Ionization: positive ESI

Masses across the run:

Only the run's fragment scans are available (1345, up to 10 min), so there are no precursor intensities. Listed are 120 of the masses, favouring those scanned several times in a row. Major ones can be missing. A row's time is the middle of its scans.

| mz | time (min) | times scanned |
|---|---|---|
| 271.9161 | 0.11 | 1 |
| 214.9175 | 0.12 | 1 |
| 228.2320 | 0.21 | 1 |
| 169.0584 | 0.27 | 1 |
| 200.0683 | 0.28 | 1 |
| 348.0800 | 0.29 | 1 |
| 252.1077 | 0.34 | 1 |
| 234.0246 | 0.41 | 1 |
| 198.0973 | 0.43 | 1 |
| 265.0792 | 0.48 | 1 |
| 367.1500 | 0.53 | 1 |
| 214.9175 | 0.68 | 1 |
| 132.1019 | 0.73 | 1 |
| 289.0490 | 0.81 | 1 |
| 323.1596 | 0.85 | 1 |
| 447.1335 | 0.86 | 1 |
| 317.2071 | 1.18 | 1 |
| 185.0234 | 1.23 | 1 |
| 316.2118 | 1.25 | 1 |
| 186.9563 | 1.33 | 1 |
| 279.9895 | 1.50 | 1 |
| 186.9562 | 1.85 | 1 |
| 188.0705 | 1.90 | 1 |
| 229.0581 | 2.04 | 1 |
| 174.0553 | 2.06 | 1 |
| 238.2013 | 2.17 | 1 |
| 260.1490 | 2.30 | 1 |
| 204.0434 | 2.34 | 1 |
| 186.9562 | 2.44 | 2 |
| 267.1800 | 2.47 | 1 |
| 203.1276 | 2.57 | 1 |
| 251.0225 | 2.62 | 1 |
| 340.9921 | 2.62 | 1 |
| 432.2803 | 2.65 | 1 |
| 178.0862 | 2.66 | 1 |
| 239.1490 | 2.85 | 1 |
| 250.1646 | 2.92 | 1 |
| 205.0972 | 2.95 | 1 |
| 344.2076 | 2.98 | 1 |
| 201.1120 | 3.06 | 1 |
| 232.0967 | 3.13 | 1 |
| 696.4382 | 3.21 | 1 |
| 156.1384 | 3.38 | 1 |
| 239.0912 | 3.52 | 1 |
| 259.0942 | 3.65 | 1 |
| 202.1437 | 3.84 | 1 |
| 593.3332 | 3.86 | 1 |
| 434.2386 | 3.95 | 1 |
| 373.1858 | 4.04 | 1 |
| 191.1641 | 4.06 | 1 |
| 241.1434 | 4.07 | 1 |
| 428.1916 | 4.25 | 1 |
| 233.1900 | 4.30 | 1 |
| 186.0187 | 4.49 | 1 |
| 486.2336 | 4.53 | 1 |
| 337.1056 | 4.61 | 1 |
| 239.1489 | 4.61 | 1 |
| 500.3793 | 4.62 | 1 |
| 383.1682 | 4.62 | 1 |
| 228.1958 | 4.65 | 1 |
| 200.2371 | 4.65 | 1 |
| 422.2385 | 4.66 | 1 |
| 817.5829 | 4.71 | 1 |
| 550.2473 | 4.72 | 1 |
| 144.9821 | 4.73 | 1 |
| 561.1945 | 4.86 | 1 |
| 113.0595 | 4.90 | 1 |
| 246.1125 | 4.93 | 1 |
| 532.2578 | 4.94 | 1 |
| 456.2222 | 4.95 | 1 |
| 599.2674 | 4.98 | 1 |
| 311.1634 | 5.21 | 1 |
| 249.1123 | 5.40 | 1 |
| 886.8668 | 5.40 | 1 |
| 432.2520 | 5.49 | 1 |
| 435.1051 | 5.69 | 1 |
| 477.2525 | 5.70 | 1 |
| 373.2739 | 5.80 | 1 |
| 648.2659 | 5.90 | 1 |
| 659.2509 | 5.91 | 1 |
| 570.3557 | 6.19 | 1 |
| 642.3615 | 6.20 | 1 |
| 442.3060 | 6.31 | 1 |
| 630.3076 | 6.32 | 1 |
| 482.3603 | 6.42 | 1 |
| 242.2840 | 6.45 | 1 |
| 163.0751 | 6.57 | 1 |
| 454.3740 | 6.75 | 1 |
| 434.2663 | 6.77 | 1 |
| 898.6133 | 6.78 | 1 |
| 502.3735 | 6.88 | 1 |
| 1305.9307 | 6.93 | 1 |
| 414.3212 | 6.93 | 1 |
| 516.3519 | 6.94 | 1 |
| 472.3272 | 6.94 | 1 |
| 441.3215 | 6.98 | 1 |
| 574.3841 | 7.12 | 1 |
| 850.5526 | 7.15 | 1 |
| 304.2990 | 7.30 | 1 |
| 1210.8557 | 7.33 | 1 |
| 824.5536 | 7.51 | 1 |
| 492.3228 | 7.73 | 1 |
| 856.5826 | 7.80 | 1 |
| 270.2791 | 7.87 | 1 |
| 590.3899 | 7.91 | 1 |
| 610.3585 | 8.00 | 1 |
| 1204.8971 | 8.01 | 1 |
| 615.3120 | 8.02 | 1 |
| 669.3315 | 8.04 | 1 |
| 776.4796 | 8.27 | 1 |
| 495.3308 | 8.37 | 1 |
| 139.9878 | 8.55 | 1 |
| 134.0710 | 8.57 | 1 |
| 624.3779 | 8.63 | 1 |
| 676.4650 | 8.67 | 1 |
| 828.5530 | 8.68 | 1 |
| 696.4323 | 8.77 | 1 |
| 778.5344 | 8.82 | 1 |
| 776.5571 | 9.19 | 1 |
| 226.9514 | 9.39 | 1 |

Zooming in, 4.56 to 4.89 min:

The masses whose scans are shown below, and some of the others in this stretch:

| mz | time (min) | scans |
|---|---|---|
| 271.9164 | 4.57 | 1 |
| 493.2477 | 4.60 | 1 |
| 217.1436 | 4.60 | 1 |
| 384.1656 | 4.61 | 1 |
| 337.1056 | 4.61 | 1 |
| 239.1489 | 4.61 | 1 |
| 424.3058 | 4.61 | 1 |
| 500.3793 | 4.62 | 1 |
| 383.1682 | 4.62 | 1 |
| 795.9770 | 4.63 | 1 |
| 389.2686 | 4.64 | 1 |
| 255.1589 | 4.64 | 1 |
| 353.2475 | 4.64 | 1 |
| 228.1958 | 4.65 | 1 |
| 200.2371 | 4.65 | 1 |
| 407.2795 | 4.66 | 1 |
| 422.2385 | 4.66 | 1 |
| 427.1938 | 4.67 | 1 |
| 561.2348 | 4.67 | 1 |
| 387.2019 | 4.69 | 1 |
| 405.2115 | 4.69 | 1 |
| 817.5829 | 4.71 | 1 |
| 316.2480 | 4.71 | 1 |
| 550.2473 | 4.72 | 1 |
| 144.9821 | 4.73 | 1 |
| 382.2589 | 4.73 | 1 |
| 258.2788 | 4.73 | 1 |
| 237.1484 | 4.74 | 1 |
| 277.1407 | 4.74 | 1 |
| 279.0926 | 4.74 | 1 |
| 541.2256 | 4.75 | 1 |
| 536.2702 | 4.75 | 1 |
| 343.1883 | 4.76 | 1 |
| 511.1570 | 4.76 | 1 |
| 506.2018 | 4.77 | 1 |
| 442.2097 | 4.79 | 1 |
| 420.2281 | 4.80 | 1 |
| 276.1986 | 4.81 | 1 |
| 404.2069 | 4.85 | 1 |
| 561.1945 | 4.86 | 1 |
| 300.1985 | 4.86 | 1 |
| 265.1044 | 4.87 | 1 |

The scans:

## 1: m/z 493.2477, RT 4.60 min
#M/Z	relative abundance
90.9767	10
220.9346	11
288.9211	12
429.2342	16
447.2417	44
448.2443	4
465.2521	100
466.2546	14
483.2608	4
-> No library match. Tentative formulas, best first: C32H33N2O3+, score 0.44. Losses from the precursor: CO to 465.2521, CH2O2 to 447.2417.

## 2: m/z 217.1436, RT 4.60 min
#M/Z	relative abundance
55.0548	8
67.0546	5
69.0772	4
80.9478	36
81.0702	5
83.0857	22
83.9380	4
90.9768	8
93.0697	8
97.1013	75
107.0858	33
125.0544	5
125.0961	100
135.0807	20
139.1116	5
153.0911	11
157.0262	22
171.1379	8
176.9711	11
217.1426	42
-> Tentatively azelaic acid monoethyl ester, CCOC(=O)CCCCCCCC(=O)O (C11H20O4, [M+H]+). (p = 0.51).
Fragment ions: 55.0548 C4H7+ loss of C7H14O4; 67.0546 C5H7+ loss of C6H14O4; 81.0702 C6H9+ loss of C5H12O4; 83.0857 C6H11+ loss of C5H10O4; 93.0697 C7H9+; 97.1013 C7H13+ loss of C4H8O4; 107.0858 C8H11+; 125.0961 C8H13O+ loss of C3H8O3; 135.0807 C9H11O+; 139.1116 C9H15O+ loss of C2H6O3; 153.0911 C9H13O2+; 171.1379 C10H19O2+ loss of CH2O2; 217.1426 C11H21O4+ precursor
Possible structures for C11H20O4 [M+H]+ (probability): azelaic acid monoethyl ester, CCOC(=O)CCCCCCCC(=O)O, p=0.51; Undecanedioic acid, O=C(O)CCCCCCCCCC(=O)O, p=0.03; something else, p=0.46

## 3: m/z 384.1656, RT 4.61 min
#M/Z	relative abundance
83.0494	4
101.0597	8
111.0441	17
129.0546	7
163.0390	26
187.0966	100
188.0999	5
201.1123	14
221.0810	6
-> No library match. Tentative formulas, best first: C18H26NO8+, score 0.89. The first would be C18H22O8 as [M+NH4]+. If C18H26NO8+: peaks explained: 221.0810 C12H13O4+, 201.1123 C10H17O4+, 187.0966 C9H15O4+, 163.0390 C9H7O3+, 129.0546 C6H9O3+, 111.0441 C6H7O2+, 101.0597 C5H9O2+, 83.0494 C5H7O+.

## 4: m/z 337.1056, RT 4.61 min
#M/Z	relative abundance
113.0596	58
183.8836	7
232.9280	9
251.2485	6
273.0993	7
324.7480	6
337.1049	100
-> Tentative composition C18H18NaO5+. (p = 0.66).
Fragment ions: 113.0596 C6H9O2+; 337.1049 C18H18NaO5+ precursor

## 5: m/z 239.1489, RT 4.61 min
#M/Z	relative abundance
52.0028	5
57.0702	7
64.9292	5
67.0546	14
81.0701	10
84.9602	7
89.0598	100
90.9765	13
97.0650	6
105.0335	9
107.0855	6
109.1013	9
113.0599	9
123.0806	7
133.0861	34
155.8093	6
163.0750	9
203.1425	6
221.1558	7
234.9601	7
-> Tentatively pentaethylene glycol, OCCOCCOCCOCCOCCO or a related isomer (C10H22O6, [M+H]+). (p = 0.52).
Fragment ions: 57.0702 C4H9+ loss of C6H14O6; 67.0546 C5H7+; 81.0701 C6H9+; 89.0598 C4H9O2+ loss of C6H14O4; 97.0650 C6H9O+; 105.0335 C7H5O+; 107.0855 C8H11+; 109.1013 C8H13+; 113.0599 C6H9O2+; 123.0806 C8H11O+; 133.0861 C6H13O3+ loss of C4H10O3
Possible structures for C10H22O6 [M+H]+ (probability): pentaethylene glycol, OCCOCCOCCOCCOCCO, p=0.44; something else, p=0.56

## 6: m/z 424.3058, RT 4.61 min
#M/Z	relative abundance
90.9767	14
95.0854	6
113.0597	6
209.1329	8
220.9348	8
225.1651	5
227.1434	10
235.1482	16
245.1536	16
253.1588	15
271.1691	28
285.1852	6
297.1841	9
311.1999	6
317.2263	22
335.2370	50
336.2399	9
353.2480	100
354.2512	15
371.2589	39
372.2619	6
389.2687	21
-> Tentatively 7-Ketodeoxycholic acid, CC(CCC(=O)O)C1CCC2C3C(=O)CC4CC(O)CCC4(C)C3CC(O)C12C (C24H38O5, [M+NH4]+). (p = 0.66). Likely class: Steroids and steroid derivatives.
Fragment ions: 95.0854 C7H11+; 113.0597 C6H9O2+; 209.1329 C16H17+; 227.1434 C16H19O+; 311.1999 C21H27O2+; 335.2370 C24H31O+; 353.2480 C24H33O2+; 371.2589 C24H35O3+ loss of 2 H2O + NH3; 389.2687 C24H37O4+ loss of H2O + NH3
Possible structures for C24H38O5 [M+NH4]+ (probability): 7-Ketodeoxycholic acid, CC(CCC(=O)O)C1CCC2C3C(=O)CC4CC(O)CCC4(C)C3CC(O)C12C, p=0.66; something else, p=0.34

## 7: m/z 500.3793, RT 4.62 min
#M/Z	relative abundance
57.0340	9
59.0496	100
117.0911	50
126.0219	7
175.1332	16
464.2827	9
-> Tentatively PPG (8), CC(O)COC(C)COC(C)COC(C)COC(C)COC(C)COC(C)COC(C)CO (C24H50O9, [M+NH4]+). (p = 0.58). Likely class: Organooxygen compounds.
Fragment ions: 57.0340 C3H5O+; 59.0496 C3H7O+; 117.0911 C6H13O2+; 175.1332 C9H19O3+
Possible structures for C24H50O9 [M+NH4]+ (probability): PPG (8), CC(O)COC(C)COC(C)COC(C)COC(C)COC(C)COC(C)COC(C)CO, p=0.58; CC(O)COC(C)COC(C)COC(C)COCC(C)OCC(C)OCC(C)OCC(C)O, p=0.06; something else, p=0.36

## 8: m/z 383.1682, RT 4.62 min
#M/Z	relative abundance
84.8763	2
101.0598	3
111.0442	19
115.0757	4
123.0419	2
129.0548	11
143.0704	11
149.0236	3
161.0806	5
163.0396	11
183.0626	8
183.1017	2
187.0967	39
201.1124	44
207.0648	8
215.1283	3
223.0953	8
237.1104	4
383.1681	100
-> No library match. Tentative formulas, best first: C17H28NaO8+, score 0.12. Low-mass fragments fit 143.0704 C7H11O3+, 129.0548 C6H9O3+, 115.0757 C6H11O2+, 111.0442 C6H7O2+, 101.0598 C5H9O2+.

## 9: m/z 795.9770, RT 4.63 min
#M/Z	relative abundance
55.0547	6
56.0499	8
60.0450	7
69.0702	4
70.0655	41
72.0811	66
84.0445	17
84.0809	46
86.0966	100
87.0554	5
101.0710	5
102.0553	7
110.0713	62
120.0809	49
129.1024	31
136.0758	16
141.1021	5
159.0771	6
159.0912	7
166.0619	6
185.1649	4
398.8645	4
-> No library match. No formula scored well. Low-mass fragments fit 159.0912 C10H11N2+, 141.1021 C7H13N2O+, 136.0758 C8H10NO+, 129.1024 C6H13N2O+, 120.0809 C8H10N+, 110.0713 C5H8N3+, 102.0553 C4H8NO2+, 86.0966 C5H12N+, 84.0809 C5H10N+, 84.0445 C4H6NO+, 72.0811 C4H10N+, 70.0655 C4H8N+, 60.0450 C2H6NO+, 56.0499 C3H6N+, 55.0547 C4H7+. Possible markers: 136.0758 (tyrosine immonium), 120.0809 (phenylalanine immonium), 110.0713 (histidine immonium).

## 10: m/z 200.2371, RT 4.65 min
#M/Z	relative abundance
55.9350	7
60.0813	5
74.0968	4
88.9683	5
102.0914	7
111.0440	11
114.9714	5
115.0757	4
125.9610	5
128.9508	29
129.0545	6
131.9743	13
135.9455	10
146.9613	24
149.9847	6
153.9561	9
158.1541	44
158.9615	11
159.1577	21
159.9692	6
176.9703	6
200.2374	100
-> Tentative composition C13H30N+. Much of the strong signal is not assigned to this ion.

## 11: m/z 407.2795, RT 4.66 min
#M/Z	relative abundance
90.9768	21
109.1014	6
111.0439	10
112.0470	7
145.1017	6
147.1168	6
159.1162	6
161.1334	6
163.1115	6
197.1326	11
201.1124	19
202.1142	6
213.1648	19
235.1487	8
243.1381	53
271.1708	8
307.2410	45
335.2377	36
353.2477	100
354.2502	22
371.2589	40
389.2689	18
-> Comes out with scan 6, and the two masses fit one molecule, C24H38O5, as [M+NH4]+ there and [M+H]+ here. Without that clue: [M+H]+ of C24H38O5, probably 3-alpha-7-beta-12-keto, CC(CCC(=O)O)C1CCC2C3C(O)CC4CC(O)CCC4(C)C3CC(=O)C12C. (p = 0.71). Likely class: Steroids and steroid derivatives.
Fragment ions: 109.1014 C8H13+; 111.0439 C6H7O2+; 145.1017 C11H13+; 147.1168 C11H15+; 159.1162 C12H15+; 161.1334 C12H17+; 163.1115 C11H15O+; 197.1326 C15H17+; 201.1124 C10H17O4+; 213.1648 C16H21+ loss of C8H18O5; 335.2377 C24H31O+; 353.2477 C24H33O2+ loss of 3 H2O; 371.2589 C24H35O3+ loss of 2 H2O; 389.2689 C24H37O4+ loss of H2O
Possible structures for C24H38O5 [M+H]+ (probability): 3-alpha-7-beta-12-keto, CC(CCC(=O)O)C1CCC2C3C(O)CC4CC(O)CCC4(C)C3CC(=O)C12C, p=0.71; something else, p=0.29

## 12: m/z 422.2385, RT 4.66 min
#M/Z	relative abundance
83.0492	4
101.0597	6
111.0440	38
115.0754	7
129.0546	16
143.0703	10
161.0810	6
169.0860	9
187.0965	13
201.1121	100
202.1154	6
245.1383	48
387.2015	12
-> Ion C19H36NO9+, likely [M+NH4]+ of C19H32O9; structure open. (p = 0.98).
Fragment ions: 83.0492 C5H7O+; 101.0597 C5H9O2+; 111.0440 C6H7O2+; 115.0754 C6H11O2+; 129.0546 C6H9O3+; 143.0703 C7H11O3+; 161.0810 C7H13O4+; 169.0860 C9H13O3+; 187.0965 C9H15O4+; 201.1121 C10H17O4+; 245.1383 C12H21O5+ loss of C7H15NO4; 387.2015 C19H31O8+ loss of H2O + NH3

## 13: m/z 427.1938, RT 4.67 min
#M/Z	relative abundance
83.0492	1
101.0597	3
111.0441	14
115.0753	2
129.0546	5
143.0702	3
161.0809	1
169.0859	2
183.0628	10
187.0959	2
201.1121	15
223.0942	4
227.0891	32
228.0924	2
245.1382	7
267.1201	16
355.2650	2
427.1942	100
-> Appears at about the same time as scan 12, and together they fit one molecule, C19H32O9, as [M+NH4]+ there and [M+Na]+ here. So this ion is probably C19H32NaO9+.
Fragment ions: 83.0492 C5H7O+; 101.0597 C5H9O2+; 111.0441 C6H7O2+; 115.0753 C6H11O2+; 129.0546 C6H9O3+; 143.0702 C7H11O3+; 161.0809 C7H13O4+; 169.0859 C9H13O3+; 183.0628 C7H12NaO4+; 187.0959 C9H15O4+; 201.1121 C10H17O4+; 223.0942 C10H16NaO4+; 227.0891 C9H16NaO5+; 245.1382 C12H21O5+ loss of C7H11NaO4; 267.1201 C12H20NaO5+ loss of C7H12O4; 427.1942 C19H32NaO9+ precursor

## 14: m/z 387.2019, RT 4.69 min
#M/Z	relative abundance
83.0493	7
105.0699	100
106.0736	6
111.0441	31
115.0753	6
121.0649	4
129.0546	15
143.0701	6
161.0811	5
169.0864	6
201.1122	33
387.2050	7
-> Comes out with scan 12, and the two masses fit one molecule, C19H32O9, as [M+NH4]+ there and [M+H-H2O]+ here. That would make the ion C19H31O8+.
Fragment ions: 83.0493 C5H7O+; 105.0699 C8H9+; 111.0441 C6H7O2+; 115.0753 C6H11O2+; 121.0649 C8H9O+; 129.0546 C6H9O3+; 143.0701 C7H11O3+; 161.0811 C7H13O4+; 169.0864 C9H13O3+; 201.1122 C10H17O4+ loss of C9H14O4; 387.2050 C19H31O8+ precursor

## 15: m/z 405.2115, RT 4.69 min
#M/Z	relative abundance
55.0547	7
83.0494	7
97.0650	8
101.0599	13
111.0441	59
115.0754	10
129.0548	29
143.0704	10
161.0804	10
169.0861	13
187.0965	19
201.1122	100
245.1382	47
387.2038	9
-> Appears at about the same time as scan 12, and the two masses fit one molecule, C19H32O9, as [M+NH4]+ there and [M+H]+ here. So this ion is probably C19H33O9+.
Fragment ions: 55.0547 C4H7+; 83.0494 C5H7O+; 97.0650 C6H9O+; 101.0599 C5H9O2+; 111.0441 C6H7O2+; 115.0754 C6H11O2+; 129.0548 C6H9O3+; 143.0704 C7H11O3+; 161.0804 C7H13O4+; 169.0861 C9H13O3+; 187.0965 C9H15O4+; 201.1122 C10H17O4+; 245.1382 C12H21O5+ loss of C7H12O4

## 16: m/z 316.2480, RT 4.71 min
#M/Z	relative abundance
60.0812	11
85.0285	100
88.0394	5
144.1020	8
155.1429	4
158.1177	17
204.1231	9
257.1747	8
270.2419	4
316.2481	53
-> Ion formula C17H34NO4+; adduct and structure open. (p = 1.00). Likely class: Fatty Acyls.
Fragment ions: 60.0812 C3H10N+; 85.0285 C4H5O2+; 88.0394 C3H6NO2+; 144.1020 C7H14NO2+ loss of C10H20O2; 155.1429 C10H19O+ loss of C7H15NO3; 158.1177 C8H16NO2+ loss of C9H18O2; 204.1231 C9H18NO4+ loss of C8H16; 257.1747 C14H25O4+ loss of C3H9N; 270.2419 C16H32NO2+ loss of CH2O2; 316.2481 C17H34NO4+ precursor

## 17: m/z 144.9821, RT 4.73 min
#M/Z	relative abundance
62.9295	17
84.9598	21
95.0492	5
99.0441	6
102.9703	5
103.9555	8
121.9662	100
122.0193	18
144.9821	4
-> Likely inorganic or metal-containing ion. (p = 0.80)

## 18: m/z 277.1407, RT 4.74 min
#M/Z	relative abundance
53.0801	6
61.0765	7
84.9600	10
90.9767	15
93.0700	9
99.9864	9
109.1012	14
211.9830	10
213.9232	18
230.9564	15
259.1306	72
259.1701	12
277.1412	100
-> Ion formula C14H22NaO4+; adduct and structure open. Another ion of the same compound would help confirm this.

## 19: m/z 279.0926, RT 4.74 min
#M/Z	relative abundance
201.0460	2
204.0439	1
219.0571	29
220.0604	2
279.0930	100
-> Tentative composition C18H16OP+.

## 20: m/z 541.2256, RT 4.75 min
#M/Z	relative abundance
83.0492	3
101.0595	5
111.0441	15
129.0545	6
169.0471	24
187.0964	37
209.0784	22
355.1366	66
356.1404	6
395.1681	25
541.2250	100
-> Ion C24H38NaO12+, likely [M+Na]+ of C24H38O12; structure open. (p = 0.99). Likely class: Carboxylic acids and derivatives.
Fragment ions: 83.0492 C5H7O+; 101.0595 C5H9O2+; 111.0441 C6H7O2+; 129.0545 C6H9O3+; 169.0471 C6H10NaO4+; 187.0964 C9H15O4+; 209.0784 C9H14NaO4+; 355.1366 C15H24NaO8+ loss of C9H14O4; 395.1681 C18H28NaO8+ loss of C6H10O4; 541.2250 C24H38NaO12+ precursor

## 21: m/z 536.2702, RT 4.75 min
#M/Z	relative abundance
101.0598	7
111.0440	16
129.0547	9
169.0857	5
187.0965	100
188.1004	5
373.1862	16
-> Elutes with scan 20, and together they fit one molecule, C24H38O12, as [M+Na]+ there and [M+NH4]+ here. So this ion is probably C24H42NO12+.
Fragment ions: 101.0598 C5H9O2+; 111.0440 C6H7O2+; 129.0547 C6H9O3+; 169.0857 C9H13O3+; 187.0965 C9H15O4+; 373.1862 C18H29O8+ loss of C6H13NO4

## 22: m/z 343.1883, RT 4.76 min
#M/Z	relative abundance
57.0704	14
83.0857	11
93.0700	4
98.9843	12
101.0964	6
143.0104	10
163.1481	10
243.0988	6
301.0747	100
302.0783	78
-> Ion formula C14H32O7P+; adduct and structure open. Much of the strong signal is not assigned to this ion.

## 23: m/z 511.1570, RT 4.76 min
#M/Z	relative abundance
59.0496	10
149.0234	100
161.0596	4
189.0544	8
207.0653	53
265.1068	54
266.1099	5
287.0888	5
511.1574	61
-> Tentatively CC(O)COC(=O)c1ccc(C(=O)OCC(C)OC(=O)c2ccc(C(=O)OCC(C)O)cc2)cc1 or a related isomer (C25H28O10, [M+Na]+). (p = 0.50).
Fragment ions: 59.0496 C3H7O+; 149.0234 C8H5O3+; 161.0596 C10H9O2+; 189.0544 C11H9O3+; 207.0653 C11H11O4+; 265.1068 C14H17O5+; 287.0888 C14H16NaO5+; 511.1574 C25H28NaO10+ precursor
Possible structures for C25H28O10 [M+Na]+ (probability): CC(O)COC(=O)c1ccc(C(=O)OCC(C)OC(=O)c2ccc(C(=O)OCC(C)O)cc2)cc1, p=0.25; CC(O)COC(=O)c1ccccc1C(=O)OCC(C)OC(=O)c1ccccc1C(=O)OCC(C)O (in silico), p=0.06; something else, p=0.69

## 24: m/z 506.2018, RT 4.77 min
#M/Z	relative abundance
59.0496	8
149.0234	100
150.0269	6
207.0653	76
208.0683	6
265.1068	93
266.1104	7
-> Appears at about the same time as scan 23, and the two masses fit one molecule, C25H28O10, as [M+Na]+ there and [M+NH4]+ here. That would make the ion C25H32NO10+.
Fragment ions: 59.0496 C3H7O+; 149.0234 C8H5O3+; 207.0653 C11H11O4+; 265.1068 C14H17O5+
Possible structures for C25H28O10 [M+NH4]+ (probability): CC(O)COC(=O)c1ccc(C(=O)OCC(C)OC(=O)c2ccc(C(=O)OCC(C)O)cc2)cc1, p=0.06; CC(O)COC(=O)c1ccccc1C(=O)OCC(C)OC(=O)c1ccccc1C(=O)OCC(C)O (in silico), p=0.04; something else, p=0.90

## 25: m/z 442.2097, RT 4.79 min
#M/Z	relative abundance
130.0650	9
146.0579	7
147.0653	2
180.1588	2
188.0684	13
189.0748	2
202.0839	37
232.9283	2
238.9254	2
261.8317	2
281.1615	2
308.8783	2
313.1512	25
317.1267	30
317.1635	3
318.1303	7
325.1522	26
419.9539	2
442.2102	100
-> Ion C25H29N3NaO3+, likely [M+Na]+ of C25H29N3O3; structure open. (p = 0.77).
Fragment ions: 130.0650 C9H8N+; 146.0579 C7H9NNaO+; 188.0684 C9H11NNaO2+; 202.0839 C10H13NNaO2+; 313.1512 C16H22N2NaO3+ loss of C9H7N; 317.1267 C18H18N2NaO2+ loss of C7H11NO; 317.1635 C19H22N2NaO+ loss of C6H7NO2; 325.1522 C17H22N2NaO3+ loss of C8H7N; 442.2102 C25H29N3NaO3+ precursor

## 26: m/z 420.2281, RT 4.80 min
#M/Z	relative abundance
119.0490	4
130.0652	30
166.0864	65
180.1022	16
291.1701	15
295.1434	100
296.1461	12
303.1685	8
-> Elutes with scan 25, and the two masses fit one molecule, C25H29N3O3, as [M+Na]+ there and [M+H]+ here. The ion is then C25H30N3O3+.
Fragment ions: 119.0490 C8H7O+; 130.0652 C9H8N+; 166.0864 C9H12NO2+; 180.1022 C10H14NO2+; 291.1701 C16H23N2O3+ loss of C9H7N; 295.1434 C18H19N2O2+ loss of C7H11NO

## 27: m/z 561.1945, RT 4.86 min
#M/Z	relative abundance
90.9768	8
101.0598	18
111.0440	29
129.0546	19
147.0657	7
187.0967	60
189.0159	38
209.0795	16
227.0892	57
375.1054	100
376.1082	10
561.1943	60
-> Ion C26H34NaO12+, likely [M+Na]+ of C26H34O12; structure open. (p = 0.97). Likely class: Carboxylic acids and derivatives.
Fragment ions: 101.0598 C5H9O2+; 111.0440 C6H7O2+; 129.0546 C6H9O3+; 147.0657 C6H11O4+; 187.0967 C9H15O4+; 189.0159 C8H6NaO4+; 209.0795 C9H14NaO4+; 227.0892 C9H16NaO5+; 375.1054 C17H20NaO8+ loss of C9H14O4; 561.1943 C26H34NaO12+ precursor

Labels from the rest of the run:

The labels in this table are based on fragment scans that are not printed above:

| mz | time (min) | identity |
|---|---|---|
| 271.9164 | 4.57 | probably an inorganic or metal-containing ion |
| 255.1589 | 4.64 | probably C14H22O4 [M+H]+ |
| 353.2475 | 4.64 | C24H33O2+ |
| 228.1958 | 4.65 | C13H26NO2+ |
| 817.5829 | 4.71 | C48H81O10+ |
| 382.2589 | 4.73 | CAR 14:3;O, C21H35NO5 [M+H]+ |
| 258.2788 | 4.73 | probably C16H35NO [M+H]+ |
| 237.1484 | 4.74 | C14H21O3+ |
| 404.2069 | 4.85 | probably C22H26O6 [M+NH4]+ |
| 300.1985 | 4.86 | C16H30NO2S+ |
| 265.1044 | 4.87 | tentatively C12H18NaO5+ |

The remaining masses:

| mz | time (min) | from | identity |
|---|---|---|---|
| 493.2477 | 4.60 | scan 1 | not assigned |
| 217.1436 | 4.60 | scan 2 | tentatively azelaic acid monoethyl ester, C11H20O4 [M+H]+ |
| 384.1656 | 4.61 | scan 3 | not assigned |
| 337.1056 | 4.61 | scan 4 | tentatively C18H18NaO5+ |
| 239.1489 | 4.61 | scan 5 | tentatively pentaethylene glycol or an isomer, C10H22O6 [M+H]+, usually a lab contaminant |
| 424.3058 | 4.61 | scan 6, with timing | tentatively 7-Ketodeoxycholic acid, C24H38O5 [M+NH4]+, though it may just be [M+NH4]+ of the molecule that gives 407.2795 (likely 3-alpha-7-beta-12-keto) |
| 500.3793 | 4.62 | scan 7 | tentatively PPG (8), C24H50O9 [M+NH4]+, usually a lab contaminant |
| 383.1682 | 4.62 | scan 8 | not assigned |
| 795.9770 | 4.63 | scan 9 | not assigned |
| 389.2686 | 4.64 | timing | probably [M+H-H2O]+ of the molecule that gives 407.2795 (likely 3-alpha-7-beta-12-keto) |
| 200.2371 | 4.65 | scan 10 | tentatively C13H30N+ (the spectrum may be mixed) |
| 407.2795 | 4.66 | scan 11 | likely 3-alpha-7-beta-12-keto, C24H38O5 [M+H]+ |
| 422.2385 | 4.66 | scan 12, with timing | probably [M+NH4]+ of the molecule that gives 405.2115 (C19H32O9) |
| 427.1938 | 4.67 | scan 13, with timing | probably [M+Na]+ of the molecule that gives 405.2115 (C19H32O9) |
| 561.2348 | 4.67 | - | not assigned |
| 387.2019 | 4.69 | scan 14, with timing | probably [M+H-H2O]+ of the molecule that gives 405.2115 (C19H32O9) |
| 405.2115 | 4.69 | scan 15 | probably C19H32O9 [M+H]+ |
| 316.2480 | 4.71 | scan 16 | C17H34NO4+ |
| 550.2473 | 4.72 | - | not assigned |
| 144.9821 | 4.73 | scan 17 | probably an inorganic or metal-containing ion |
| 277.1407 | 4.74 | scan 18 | probably C14H22NaO4+ |
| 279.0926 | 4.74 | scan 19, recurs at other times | tentatively C18H16OP+ (perhaps background, or a peak's tail) |
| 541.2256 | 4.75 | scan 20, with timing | probably [M+Na]+ of the molecule that gives 536.2702 (C24H38O12) |
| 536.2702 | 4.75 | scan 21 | probably C24H38O12 [M+NH4]+ |
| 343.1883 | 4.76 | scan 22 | probably C14H32O7P+ (the spectrum may be mixed) |
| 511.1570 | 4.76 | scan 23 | tentatively CC(O)COC(=O)c1ccc(C(=O)OCC(C)OC(=O)c2ccc(C(=O)OCC(C)O)cc2)cc1 or an isomer, C25H28O10 [M+Na]+, usually a lab contaminant |
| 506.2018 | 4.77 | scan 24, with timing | probably [M+NH4]+ of the molecule that gives 511.1570 (C25H28O10), usually a lab contaminant |
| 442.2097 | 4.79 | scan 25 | probably C25H29N3O3 [M+Na]+ |
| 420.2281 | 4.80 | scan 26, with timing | probably [M+H]+ of the molecule that gives 442.2097 (C25H29N3O3) |
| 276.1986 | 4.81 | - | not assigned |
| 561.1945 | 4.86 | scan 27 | probably C26H34O12 [M+Na]+ |

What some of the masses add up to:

- At 4.66 min, 2 masses probably come from one molecule, likely 3-alpha-7-beta-12-keto (C24H38O5): 407.2795 [M+H]+ and 389.2686 [M+H-H2O]+.
- At 4.69 min, 4 masses probably come from one molecule, C19H32O9: 405.2115 [M+H]+, 427.1938 [M+Na]+, 422.2385 [M+NH4]+ and 387.2019 [M+H-H2O]+.
- At 4.75 min, 2 masses probably come from one molecule, C24H38O12: 536.2702 [M+NH4]+ and 541.2256 [M+Na]+.
- At 4.76 min, 2 masses probably come from one molecule, tentatively CC(O)COC(=O)c1ccc(C(=O)OCC(C)OC(=O)c2ccc(C(=O)OCC(C)O)cc2)cc1 or an isomer (C25H28O10), usually a lab contaminant: 511.1570 [M+Na]+ and 506.2018 [M+NH4]+.
- At 4.79 min, 2 masses probably come from one molecule, C25H29N3O3: 442.2097 [M+Na]+ and 420.2281 [M+H]+.